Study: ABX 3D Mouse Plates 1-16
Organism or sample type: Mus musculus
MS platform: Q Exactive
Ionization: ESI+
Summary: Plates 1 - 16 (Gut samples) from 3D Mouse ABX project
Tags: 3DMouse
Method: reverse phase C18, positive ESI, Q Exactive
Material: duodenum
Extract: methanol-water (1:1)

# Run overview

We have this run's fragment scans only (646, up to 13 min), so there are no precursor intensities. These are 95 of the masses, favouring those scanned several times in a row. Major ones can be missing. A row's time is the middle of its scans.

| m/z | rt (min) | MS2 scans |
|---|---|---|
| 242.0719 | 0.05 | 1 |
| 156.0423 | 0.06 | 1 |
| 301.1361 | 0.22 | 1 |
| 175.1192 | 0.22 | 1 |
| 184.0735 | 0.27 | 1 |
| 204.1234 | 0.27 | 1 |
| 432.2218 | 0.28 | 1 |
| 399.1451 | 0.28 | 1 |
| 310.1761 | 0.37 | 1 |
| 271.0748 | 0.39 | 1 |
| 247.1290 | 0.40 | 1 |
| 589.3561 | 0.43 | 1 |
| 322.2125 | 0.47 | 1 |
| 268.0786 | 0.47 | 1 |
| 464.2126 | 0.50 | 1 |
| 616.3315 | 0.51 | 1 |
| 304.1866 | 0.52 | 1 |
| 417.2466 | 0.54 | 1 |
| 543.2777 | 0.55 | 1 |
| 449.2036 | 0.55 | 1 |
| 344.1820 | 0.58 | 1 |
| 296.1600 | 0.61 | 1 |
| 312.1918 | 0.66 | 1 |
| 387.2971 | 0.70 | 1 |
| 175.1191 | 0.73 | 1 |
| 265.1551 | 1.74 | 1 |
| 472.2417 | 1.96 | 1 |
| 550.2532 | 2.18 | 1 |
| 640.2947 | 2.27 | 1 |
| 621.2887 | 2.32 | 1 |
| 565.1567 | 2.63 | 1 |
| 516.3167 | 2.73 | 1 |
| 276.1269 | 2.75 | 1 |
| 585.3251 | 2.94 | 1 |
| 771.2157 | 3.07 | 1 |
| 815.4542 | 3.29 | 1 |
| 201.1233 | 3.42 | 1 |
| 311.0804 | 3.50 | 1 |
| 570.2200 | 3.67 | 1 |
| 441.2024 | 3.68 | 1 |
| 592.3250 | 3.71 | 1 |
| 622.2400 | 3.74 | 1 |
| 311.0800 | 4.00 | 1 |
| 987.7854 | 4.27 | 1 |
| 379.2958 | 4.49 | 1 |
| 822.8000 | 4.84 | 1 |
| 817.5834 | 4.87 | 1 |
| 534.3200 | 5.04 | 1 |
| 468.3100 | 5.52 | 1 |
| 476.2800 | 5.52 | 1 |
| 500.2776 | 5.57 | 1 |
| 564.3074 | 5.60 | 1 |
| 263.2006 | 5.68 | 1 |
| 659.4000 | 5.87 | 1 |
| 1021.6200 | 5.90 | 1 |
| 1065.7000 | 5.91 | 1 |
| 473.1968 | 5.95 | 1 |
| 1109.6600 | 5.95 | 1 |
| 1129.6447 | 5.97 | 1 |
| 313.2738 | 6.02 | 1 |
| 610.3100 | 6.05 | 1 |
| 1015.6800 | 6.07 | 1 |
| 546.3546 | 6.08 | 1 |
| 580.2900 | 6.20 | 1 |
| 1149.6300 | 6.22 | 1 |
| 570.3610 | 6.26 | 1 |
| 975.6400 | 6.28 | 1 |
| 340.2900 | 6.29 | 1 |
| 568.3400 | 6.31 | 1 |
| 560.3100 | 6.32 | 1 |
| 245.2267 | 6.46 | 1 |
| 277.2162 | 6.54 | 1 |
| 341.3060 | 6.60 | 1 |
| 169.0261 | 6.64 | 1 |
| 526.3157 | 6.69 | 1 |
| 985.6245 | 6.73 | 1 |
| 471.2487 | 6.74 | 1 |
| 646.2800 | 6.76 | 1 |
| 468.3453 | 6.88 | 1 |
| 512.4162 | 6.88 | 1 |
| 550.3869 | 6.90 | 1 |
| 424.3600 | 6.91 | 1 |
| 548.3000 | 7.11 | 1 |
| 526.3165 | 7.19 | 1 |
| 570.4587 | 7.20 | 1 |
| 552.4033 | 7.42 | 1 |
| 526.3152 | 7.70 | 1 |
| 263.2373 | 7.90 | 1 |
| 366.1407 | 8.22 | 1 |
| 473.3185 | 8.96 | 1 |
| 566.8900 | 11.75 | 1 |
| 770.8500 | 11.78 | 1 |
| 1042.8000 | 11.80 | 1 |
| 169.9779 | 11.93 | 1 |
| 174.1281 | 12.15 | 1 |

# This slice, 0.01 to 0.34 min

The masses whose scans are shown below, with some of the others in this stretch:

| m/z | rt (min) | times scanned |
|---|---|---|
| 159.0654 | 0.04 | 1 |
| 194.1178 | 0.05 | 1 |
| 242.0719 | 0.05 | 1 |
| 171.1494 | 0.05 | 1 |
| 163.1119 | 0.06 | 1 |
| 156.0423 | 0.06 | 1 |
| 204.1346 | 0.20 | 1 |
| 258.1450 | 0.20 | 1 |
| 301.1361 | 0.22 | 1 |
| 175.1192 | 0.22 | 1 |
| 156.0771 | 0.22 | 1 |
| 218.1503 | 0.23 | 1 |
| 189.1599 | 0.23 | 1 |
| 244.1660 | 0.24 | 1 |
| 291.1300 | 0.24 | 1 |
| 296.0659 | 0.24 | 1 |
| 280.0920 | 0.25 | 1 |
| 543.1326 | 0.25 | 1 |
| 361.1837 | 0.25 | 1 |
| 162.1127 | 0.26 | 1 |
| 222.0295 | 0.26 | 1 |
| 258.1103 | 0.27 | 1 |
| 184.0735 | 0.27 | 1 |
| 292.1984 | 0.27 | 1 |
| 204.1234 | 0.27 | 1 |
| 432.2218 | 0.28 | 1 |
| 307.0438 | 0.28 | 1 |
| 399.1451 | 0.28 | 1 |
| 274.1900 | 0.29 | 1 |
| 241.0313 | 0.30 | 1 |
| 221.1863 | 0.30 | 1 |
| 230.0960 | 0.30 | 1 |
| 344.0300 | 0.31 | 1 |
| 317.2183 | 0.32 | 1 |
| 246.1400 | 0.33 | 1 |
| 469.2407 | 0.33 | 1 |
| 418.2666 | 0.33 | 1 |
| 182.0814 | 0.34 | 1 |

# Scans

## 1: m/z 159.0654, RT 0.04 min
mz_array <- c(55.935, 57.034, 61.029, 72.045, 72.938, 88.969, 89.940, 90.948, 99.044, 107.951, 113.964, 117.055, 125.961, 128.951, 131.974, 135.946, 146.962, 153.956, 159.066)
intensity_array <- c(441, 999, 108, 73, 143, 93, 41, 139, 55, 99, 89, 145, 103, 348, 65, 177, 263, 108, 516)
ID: Best ion formula, uncertain: C7H11O4+. Possibly formed in the source.

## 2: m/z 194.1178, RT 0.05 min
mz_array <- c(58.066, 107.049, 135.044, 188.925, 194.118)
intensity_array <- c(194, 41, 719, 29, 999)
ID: [M]+ of C11H16NO2; best candidate, uncertain: (4-carboxyphenyl)methyl-trimethylazanium, C[N+](C)(C)Cc1ccc(C(=O)O)cc1. (p = 0.58).
Chance of each structure for C11H16NO2 [M]+: (4-carboxyphenyl)methyl-trimethylazanium, C[N+](C)(C)Cc1ccc(C(=O)O)cc1: 0.58 | (3-carboxyphenyl)methyl-trimethylazanium, C[N+](C)(C)Cc1cccc(C(=O)O)c1: 0.06 | none of these: 0.36
Peaks: 58.066 = C3H8N+ | 107.049 = C7H7O+ loss of C4H9NO | 135.044 = C8H7O2+ loss of C3H9N | 194.118 = C11H16NO2+ precursor

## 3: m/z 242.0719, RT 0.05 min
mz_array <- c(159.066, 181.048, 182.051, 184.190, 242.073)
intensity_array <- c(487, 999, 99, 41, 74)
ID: [M+Na]+ of C9H14O6, probably triacetin, CC(=O)OCC(COC(C)=O)OC(C)=O. The selected precursor is its M+1 isotope peak. (p = 0.84)

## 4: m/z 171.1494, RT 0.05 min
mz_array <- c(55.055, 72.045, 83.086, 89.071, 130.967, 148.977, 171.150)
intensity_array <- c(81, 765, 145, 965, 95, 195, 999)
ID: Likely formula C9H18N2O ([M+H]+, ion C9H19N2O+). (p = 0.89).
Chance of each structure for C9H18N2O [M+H]+: 3-Cyclohexyl-1,1-dimethylurea, CN(C)C(=O)NC1CCCCC1: 0.28 | none of these: 0.72
Peaks: 55.055 = C4H7+ | 72.045 = C3H6NO+ loss of C6H13N | 83.086 = C6H11+ loss of C3H8N2O | 89.071 = C3H9N2O+ loss of C6H10 | 171.150 = C9H19N2O+ precursor

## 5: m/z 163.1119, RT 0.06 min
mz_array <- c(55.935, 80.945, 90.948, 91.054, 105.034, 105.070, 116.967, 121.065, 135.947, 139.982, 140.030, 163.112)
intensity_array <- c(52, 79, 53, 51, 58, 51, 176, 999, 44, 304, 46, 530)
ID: Likely formula C11H14O ([M+H]+, ion C11H15O+). (p = 0.89).
Chance of each structure for C11H14O [M+H]+: 4'-Isopropylacetophenone, CC(=O)c1ccc(C(C)C)cc1: 0.44 | none of these: 0.56
Peaks: 91.054 = C7H7+ loss of C4H8O | 105.034 = C7H5O+ loss of C4H10 | 105.070 = C8H9+ loss of C3H6O | 121.065 = C8H9O+ loss of C3H6 | 163.112 = C11H15O+ precursor

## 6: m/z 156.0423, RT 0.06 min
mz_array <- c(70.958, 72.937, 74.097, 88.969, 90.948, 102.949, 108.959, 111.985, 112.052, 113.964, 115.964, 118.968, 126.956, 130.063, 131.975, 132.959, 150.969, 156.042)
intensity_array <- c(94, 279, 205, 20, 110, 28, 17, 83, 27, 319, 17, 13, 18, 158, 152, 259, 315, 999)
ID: Likely inorganic or metal-containing ion. A better scan would help confirm this. (p = 0.78)

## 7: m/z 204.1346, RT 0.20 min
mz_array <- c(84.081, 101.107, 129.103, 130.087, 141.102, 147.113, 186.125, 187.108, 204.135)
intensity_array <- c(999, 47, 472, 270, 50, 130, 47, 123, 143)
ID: Tentatively GK dipeptide, NCCCCC(NC(=O)CN)C(=O)O or a related isomer (C8H17N3O3, [M+H]+). (p = 0.52). Likely class: Carboxylic acids and derivatives.
Peaks: 84.081 = C5H10N+ | 101.107 = C5H13N2+ | 129.103 = C6H13N2O+ loss of C2H5NO2 | 130.087 = C6H12NO2+ loss of C2H6N2O | 141.102 = C7H13N2O+ loss of CH5NO2 | 147.113 = C6H15N2O2+ loss of C2H3NO | 186.125 = C8H16N3O2+ loss of H2O | 187.108 = C8H15N2O3+ loss of NH3 | 204.135 = C8H18N3O3+ precursor

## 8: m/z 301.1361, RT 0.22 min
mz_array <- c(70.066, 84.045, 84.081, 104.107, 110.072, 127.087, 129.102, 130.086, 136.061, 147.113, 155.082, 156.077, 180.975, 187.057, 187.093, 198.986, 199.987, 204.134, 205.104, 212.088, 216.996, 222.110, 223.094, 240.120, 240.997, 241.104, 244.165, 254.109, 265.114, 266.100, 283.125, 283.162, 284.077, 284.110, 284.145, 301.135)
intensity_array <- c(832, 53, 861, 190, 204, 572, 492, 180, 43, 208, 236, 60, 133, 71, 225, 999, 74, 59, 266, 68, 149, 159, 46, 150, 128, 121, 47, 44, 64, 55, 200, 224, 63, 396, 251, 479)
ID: Likely formula C11H22N2O6 ([M+Na]+, ion C11H22N2NaO6+). Another ion of the same compound would help confirm this. (p = 0.77).
Peaks: 70.066 = C4H8N+ | 84.045 = C4H6NO+ | 84.081 = C5H10N+ | 104.107 = C5H14NO+ | 127.087 = C6H11N2O+ | 129.102 = C6H13N2O+ | 130.086 = C6H12NO2+ | 136.061 = C4H10NO4+ | 147.113 = C6H15N2O2+ | 155.082 = C7H11N2O2+ | 187.057 = C6H12NaO5+ | 222.110 = C10H17NNaO3+ loss of CH5NO3 | 284.110 = C11H19NNaO6+ loss of NH3 | 301.135 = C11H22N2NaO6+ precursor

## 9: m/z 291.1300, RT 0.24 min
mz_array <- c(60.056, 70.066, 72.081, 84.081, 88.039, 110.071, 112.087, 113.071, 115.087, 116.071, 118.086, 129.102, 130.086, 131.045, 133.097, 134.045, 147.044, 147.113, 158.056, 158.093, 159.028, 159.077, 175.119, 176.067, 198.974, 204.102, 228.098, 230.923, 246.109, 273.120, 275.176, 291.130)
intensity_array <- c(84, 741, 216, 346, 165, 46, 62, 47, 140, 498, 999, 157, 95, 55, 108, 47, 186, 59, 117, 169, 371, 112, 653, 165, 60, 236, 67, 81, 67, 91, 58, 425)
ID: [M+H]+ of C10H18N4O6; best candidate, uncertain: Argininosuccinic acid, N=C(NCCCC(N)C(=O)O)NC(CC(=O)O)C(=O)O. (p = 0.54).
Chance of each structure for C10H18N4O6 [M+H]+: Argininosuccinic acid, N=C(NCCCC(N)C(=O)O)NC(CC(=O)O)C(=O)O: 0.54 | N=C(N)N(CCCC(N)C(=O)O)C(CC(=O)O)C(=O)O: 0.03 | none of these: 0.43
Peaks: 70.066 = C4H8N+ | 72.081 = C4H10N+ | 84.081 = C5H10N+ | 88.039 = C3H6NO2+ | 110.071 = C5H8N3+ | 112.087 = C5H10N3+ | 113.071 = C5H9N2O+ | 115.087 = C5H11N2O+ | 116.071 = C5H10NO2+ | 118.086 = C5H12NO2+ | 129.102 = C6H13N2O+ | 130.086 = C6H12NO2+ | 131.045 = C4H7N2O3+ | 133.097 = C5H13N2O2+ | 134.045 = C4H8NO4+ | 147.113 = C6H15N2O2+ | 158.056 = C5H8N3O3+ | 158.093 = C6H12N3O2+ | 159.077 = C6H11N2O3+ | 175.119 = C6H15N4O2+ | 176.067 = C5H10N3O4+ | 228.098 = C9H14N3O4+ loss of CH5NO2 | 246.109 = C9H16N3O5+ loss of CH3NO | 273.120 = C10H17N4O5+ loss of H2O | 291.130 = C10H19N4O6+ precursor

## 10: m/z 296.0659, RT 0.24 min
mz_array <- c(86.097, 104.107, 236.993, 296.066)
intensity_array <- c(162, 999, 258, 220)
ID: [M+K]+ of C8H20NO6P, probably Glycero-3-phosphocholine, C[N+](C)(C)CCOP(=O)([O-])OCC(O)CO. (p = 0.87).
Chance of each structure for C8H20NO6P [M+K]+: Glycero-3-phosphocholine, C[N+](C)(C)CCOP(=O)([O-])OCC(O)CO: 0.87 | none of these: 0.13
Peaks: 86.097 = C5H12N+ | 104.107 = C5H14NO+ choline | 236.993 = C5H11KO6P+ loss of C3H9N | 296.066 = C8H20KNO6P+ precursor

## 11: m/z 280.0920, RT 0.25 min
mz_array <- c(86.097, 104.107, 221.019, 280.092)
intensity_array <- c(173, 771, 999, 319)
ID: Elutes with scan 10, and together they fit one molecule, C8H20NO6P, as [M+K]+ there and [M+Na]+ here. [M+Na]+ of C8H20NO6P: Glycero-3-phosphocholine, C[N+](C)(C)CCOP(=O)([O-])OCC(O)CO. (p = 0.98).
Chance of each structure for C8H20NO6P [M+Na]+: Glycero-3-phosphocholine, C[N+](C)(C)CCOP(=O)([O-])OCC(O)CO: 0.98 | none of these: 0.02
Peaks: 86.097 = C5H12N+ | 104.107 = C5H14NO+ choline | 221.019 = C5H11NaO6P+ loss of C3H9N | 280.092 = C8H20NNaO6P+ precursor

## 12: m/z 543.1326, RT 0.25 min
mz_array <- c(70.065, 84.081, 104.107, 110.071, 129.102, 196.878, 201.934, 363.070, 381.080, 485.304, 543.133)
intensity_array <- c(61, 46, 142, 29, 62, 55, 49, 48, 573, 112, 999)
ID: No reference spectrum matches. No confident formula. Precursor loses C6H10O5 to 381.080. By mass alone: 129.102 C6H13N2O+, 104.107 C5H14NO+, 84.081 C5H10N+, 70.065 C4H8N+.

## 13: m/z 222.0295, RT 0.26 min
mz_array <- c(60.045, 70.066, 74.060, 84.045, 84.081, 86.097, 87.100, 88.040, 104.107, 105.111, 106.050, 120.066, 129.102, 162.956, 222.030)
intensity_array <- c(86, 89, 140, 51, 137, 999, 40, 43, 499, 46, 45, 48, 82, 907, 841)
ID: [M+K]+ of C5H14NO4P, probably Phosphocholine, C[N+](C)(C)CCOP(=O)([O-])O. (p = 0.87).
Chance of each structure for C5H14NO4P [M+K]+: Phosphocholine, C[N+](C)(C)CCOP(=O)([O-])O: 0.87 | none of these: 0.13
Peaks: 60.045 = C2H6NO+ | 70.066 = C4H8N+ | 74.060 = C3H8NO+ | 84.045 = C4H6NO+ | 84.081 = C5H10N+ | 86.097 = C5H12N+ | 104.107 = C5H14NO+ choline | 162.956 = C2H5KO4P+ loss of C3H9N | 222.030 = C5H14KNO4P+ precursor

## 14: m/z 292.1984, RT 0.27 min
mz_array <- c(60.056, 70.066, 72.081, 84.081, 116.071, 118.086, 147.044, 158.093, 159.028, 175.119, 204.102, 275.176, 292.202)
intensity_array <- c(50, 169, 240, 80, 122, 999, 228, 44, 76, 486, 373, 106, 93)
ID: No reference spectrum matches. No confident formula. By mass alone: 118.086 C5H12NO2+, 116.071 C5H10NO2+, 84.081 C5H10N+, 72.081 C4H10N+, 70.066 C4H8N+.

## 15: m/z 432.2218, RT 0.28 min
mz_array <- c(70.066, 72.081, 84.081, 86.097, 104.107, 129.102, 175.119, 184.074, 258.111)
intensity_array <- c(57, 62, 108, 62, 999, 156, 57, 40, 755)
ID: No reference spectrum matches. No confident formula. By mass alone: 129.102 C6H13N2O+, 104.107 C5H14NO+, 86.097 C5H12N+, 84.081 C5H10N+, 72.081 C4H10N+, 70.066 C4H8N+.

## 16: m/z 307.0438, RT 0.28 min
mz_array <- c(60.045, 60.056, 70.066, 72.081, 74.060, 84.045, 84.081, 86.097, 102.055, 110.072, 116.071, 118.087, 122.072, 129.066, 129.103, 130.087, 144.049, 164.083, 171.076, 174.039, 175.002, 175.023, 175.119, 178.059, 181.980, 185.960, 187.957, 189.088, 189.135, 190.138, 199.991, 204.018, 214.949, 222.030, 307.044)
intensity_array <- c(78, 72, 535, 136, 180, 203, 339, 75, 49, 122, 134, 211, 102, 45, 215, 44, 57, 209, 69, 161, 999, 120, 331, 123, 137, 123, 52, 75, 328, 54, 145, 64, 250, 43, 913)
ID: [M+K]+ of C10H12N4O5; best candidate, uncertain: Inosine, O=c1nc[nH]c2c1ncn2C1OC(CO)C(O)C1O. (p = 0.69).
Peaks: 60.045 = C2H6NO+ | 70.066 = C4H8N+ | 72.081 = C4H10N+ | 74.060 = C3H8NO+ | 84.045 = C4H6NO+ | 84.081 = C5H10N+ | 102.055 = C4H8NO2+ | 110.072 = C5H8N3+ | 116.071 = C5H10NO2+ | 122.072 = C6H8N3+ | 129.066 = C5H9N2O2+ | 164.083 = C8H10N3O+ | 171.076 = C7H11N2O3+ | 174.039 = C4H6N4O4+• | 175.002 = C5H4KN4O+ | 204.018 = C7H7KN3O2+ | 307.044 = C10H12KN4O5+ precursor

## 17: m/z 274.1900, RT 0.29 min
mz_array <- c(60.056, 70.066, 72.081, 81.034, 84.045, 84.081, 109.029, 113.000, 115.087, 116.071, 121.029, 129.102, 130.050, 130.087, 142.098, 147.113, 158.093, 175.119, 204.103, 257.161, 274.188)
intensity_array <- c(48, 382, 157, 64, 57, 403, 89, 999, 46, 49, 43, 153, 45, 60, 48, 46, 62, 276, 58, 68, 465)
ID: Likely formula C11H23N5O3 ([M+H]+, ion C11H24N5O3+). (p = 0.73).
Peaks: 70.066 = C4H8N+ | 72.081 = C4H10N+ | 81.034 = C5H5O+ | 84.045 = C4H6NO+ | 84.081 = C5H10N+ | 109.029 = C6H5O2+ | 115.087 = C5H11N2O+ | 116.071 = C5H10NO2+ | 121.029 = C7H5O2+ | 129.102 = C6H13N2O+ | 130.050 = C5H8NO3+ | 130.087 = C6H12NO2+ | 142.098 = C6H12N3O+ | 147.113 = C6H15N2O2+ | 158.093 = C6H12N3O2+ | 175.119 = C6H15N4O2+ loss of C5H9NO | 257.161 = C11H21N4O3+ loss of NH3 | 274.188 = C11H24N5O3+ precursor

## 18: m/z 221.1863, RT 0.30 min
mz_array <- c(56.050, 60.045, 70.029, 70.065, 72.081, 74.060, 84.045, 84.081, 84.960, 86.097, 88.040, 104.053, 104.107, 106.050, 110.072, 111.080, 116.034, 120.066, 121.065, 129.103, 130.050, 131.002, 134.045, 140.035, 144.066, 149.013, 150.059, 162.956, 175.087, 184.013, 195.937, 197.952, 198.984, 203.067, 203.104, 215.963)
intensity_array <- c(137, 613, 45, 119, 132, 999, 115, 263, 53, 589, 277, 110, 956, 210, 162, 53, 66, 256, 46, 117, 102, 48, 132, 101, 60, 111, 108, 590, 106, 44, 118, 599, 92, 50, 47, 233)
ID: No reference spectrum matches. Ranked ion formulas (unconfirmed): C10H25N2O3+ 0.22. By mass alone: 120.066 C4H10NO3+, 106.050 C3H8NO3+, 104.107 C5H14NO+, 86.097 C5H12N+, 74.060 C3H8NO+, 72.081 C4H10N+, 60.045 C2H6NO+.

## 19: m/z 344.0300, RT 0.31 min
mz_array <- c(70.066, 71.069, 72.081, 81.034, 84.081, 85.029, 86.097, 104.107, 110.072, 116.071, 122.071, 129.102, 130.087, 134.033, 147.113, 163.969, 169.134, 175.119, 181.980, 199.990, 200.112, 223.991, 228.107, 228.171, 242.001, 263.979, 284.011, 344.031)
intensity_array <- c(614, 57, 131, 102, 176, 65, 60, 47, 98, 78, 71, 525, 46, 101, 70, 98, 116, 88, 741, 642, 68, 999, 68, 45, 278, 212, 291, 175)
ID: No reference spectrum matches. No confident formula. By mass alone: 129.102 C6H13N2O+, 122.071 C6H8N3+, 116.071 C5H10NO2+, 110.072 C5H8N3+, 86.097 C5H12N+, 85.029 C4H5O2+, 84.081 C5H10N+, 81.034 C5H5O+, 72.081 C4H10N+, 70.066 C4H8N+.

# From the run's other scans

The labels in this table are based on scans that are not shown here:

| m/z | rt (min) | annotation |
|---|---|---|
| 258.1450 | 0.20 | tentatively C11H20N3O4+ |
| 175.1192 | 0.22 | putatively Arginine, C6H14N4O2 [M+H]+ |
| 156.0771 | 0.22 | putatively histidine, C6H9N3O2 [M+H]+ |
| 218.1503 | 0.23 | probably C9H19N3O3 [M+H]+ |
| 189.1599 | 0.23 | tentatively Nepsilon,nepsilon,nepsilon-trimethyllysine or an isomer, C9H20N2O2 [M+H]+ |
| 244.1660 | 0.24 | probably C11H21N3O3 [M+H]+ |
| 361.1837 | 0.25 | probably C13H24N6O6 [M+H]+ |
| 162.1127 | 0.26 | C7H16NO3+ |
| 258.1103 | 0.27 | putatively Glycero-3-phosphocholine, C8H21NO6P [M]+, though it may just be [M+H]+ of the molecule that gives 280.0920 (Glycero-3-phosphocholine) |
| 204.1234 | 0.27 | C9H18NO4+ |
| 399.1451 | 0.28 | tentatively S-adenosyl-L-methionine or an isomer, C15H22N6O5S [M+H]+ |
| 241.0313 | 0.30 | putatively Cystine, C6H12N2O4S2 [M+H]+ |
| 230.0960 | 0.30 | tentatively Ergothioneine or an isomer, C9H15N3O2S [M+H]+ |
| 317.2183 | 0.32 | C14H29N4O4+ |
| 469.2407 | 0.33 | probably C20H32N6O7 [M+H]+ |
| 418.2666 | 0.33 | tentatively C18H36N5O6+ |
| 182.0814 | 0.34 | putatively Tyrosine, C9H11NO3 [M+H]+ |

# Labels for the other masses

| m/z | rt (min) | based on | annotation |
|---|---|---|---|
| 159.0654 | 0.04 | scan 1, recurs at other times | tentatively C7H11O4+ (perhaps background, or a peak's tail) |
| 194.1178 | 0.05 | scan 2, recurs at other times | tentatively (4-carboxyphenyl)methyl-trimethylazanium, C11H16NO2 [M]+, usually a lab contaminant (perhaps background, or a peak's tail) |
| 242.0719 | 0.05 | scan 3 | perhaps an isotope peak of C9H14NaO6+ |
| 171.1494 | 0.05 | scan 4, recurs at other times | probably C9H18N2O [M+H]+ (perhaps background, or a peak's tail) |
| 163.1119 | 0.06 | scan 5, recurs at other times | probably C11H14O [M+H]+ (perhaps background, or a peak's tail) |
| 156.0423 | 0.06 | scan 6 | probably an inorganic or metal-containing ion |
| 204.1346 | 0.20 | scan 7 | tentatively GK dipeptide or an isomer, C8H17N3O3 [M+H]+ |
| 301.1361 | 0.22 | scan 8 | probably C11H22N2O6 [M+Na]+ |
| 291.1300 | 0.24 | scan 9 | tentatively Argininosuccinic acid, C10H18N4O6 [M+H]+ |
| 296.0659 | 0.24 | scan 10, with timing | probably [M+K]+ of the molecule that gives 280.0920 (Glycero-3-phosphocholine) |
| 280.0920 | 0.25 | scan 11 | Glycero-3-phosphocholine, C8H20NO6P [M+Na]+ |
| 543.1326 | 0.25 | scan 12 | no label |
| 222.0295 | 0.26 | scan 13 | likely Phosphocholine, C5H14NO4P [M+K]+ |
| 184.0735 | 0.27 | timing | probably [M+H]+ of the molecule that gives 222.0295 (likely Phosphocholine) |
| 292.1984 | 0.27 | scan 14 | no label |
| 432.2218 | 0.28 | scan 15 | no label |
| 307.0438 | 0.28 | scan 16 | tentatively Inosine, C10H12N4O5 [M+K]+ |
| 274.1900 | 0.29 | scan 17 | probably C11H23N5O3 [M+H]+ |
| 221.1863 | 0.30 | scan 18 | no label |
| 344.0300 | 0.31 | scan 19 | no label |
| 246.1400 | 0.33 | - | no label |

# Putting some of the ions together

- At 0.25 min, 2 masses probably come from one molecule, Glycero-3-phosphocholine (C8H20NO6P): 280.0920 [M+Na]+ and 296.0659 [M+K]+.
- At 0.26 min, 2 masses probably come from one molecule, likely Phosphocholine (C5H14NO4P): 222.0295 [M+K]+ and 184.0735 [M+H]+.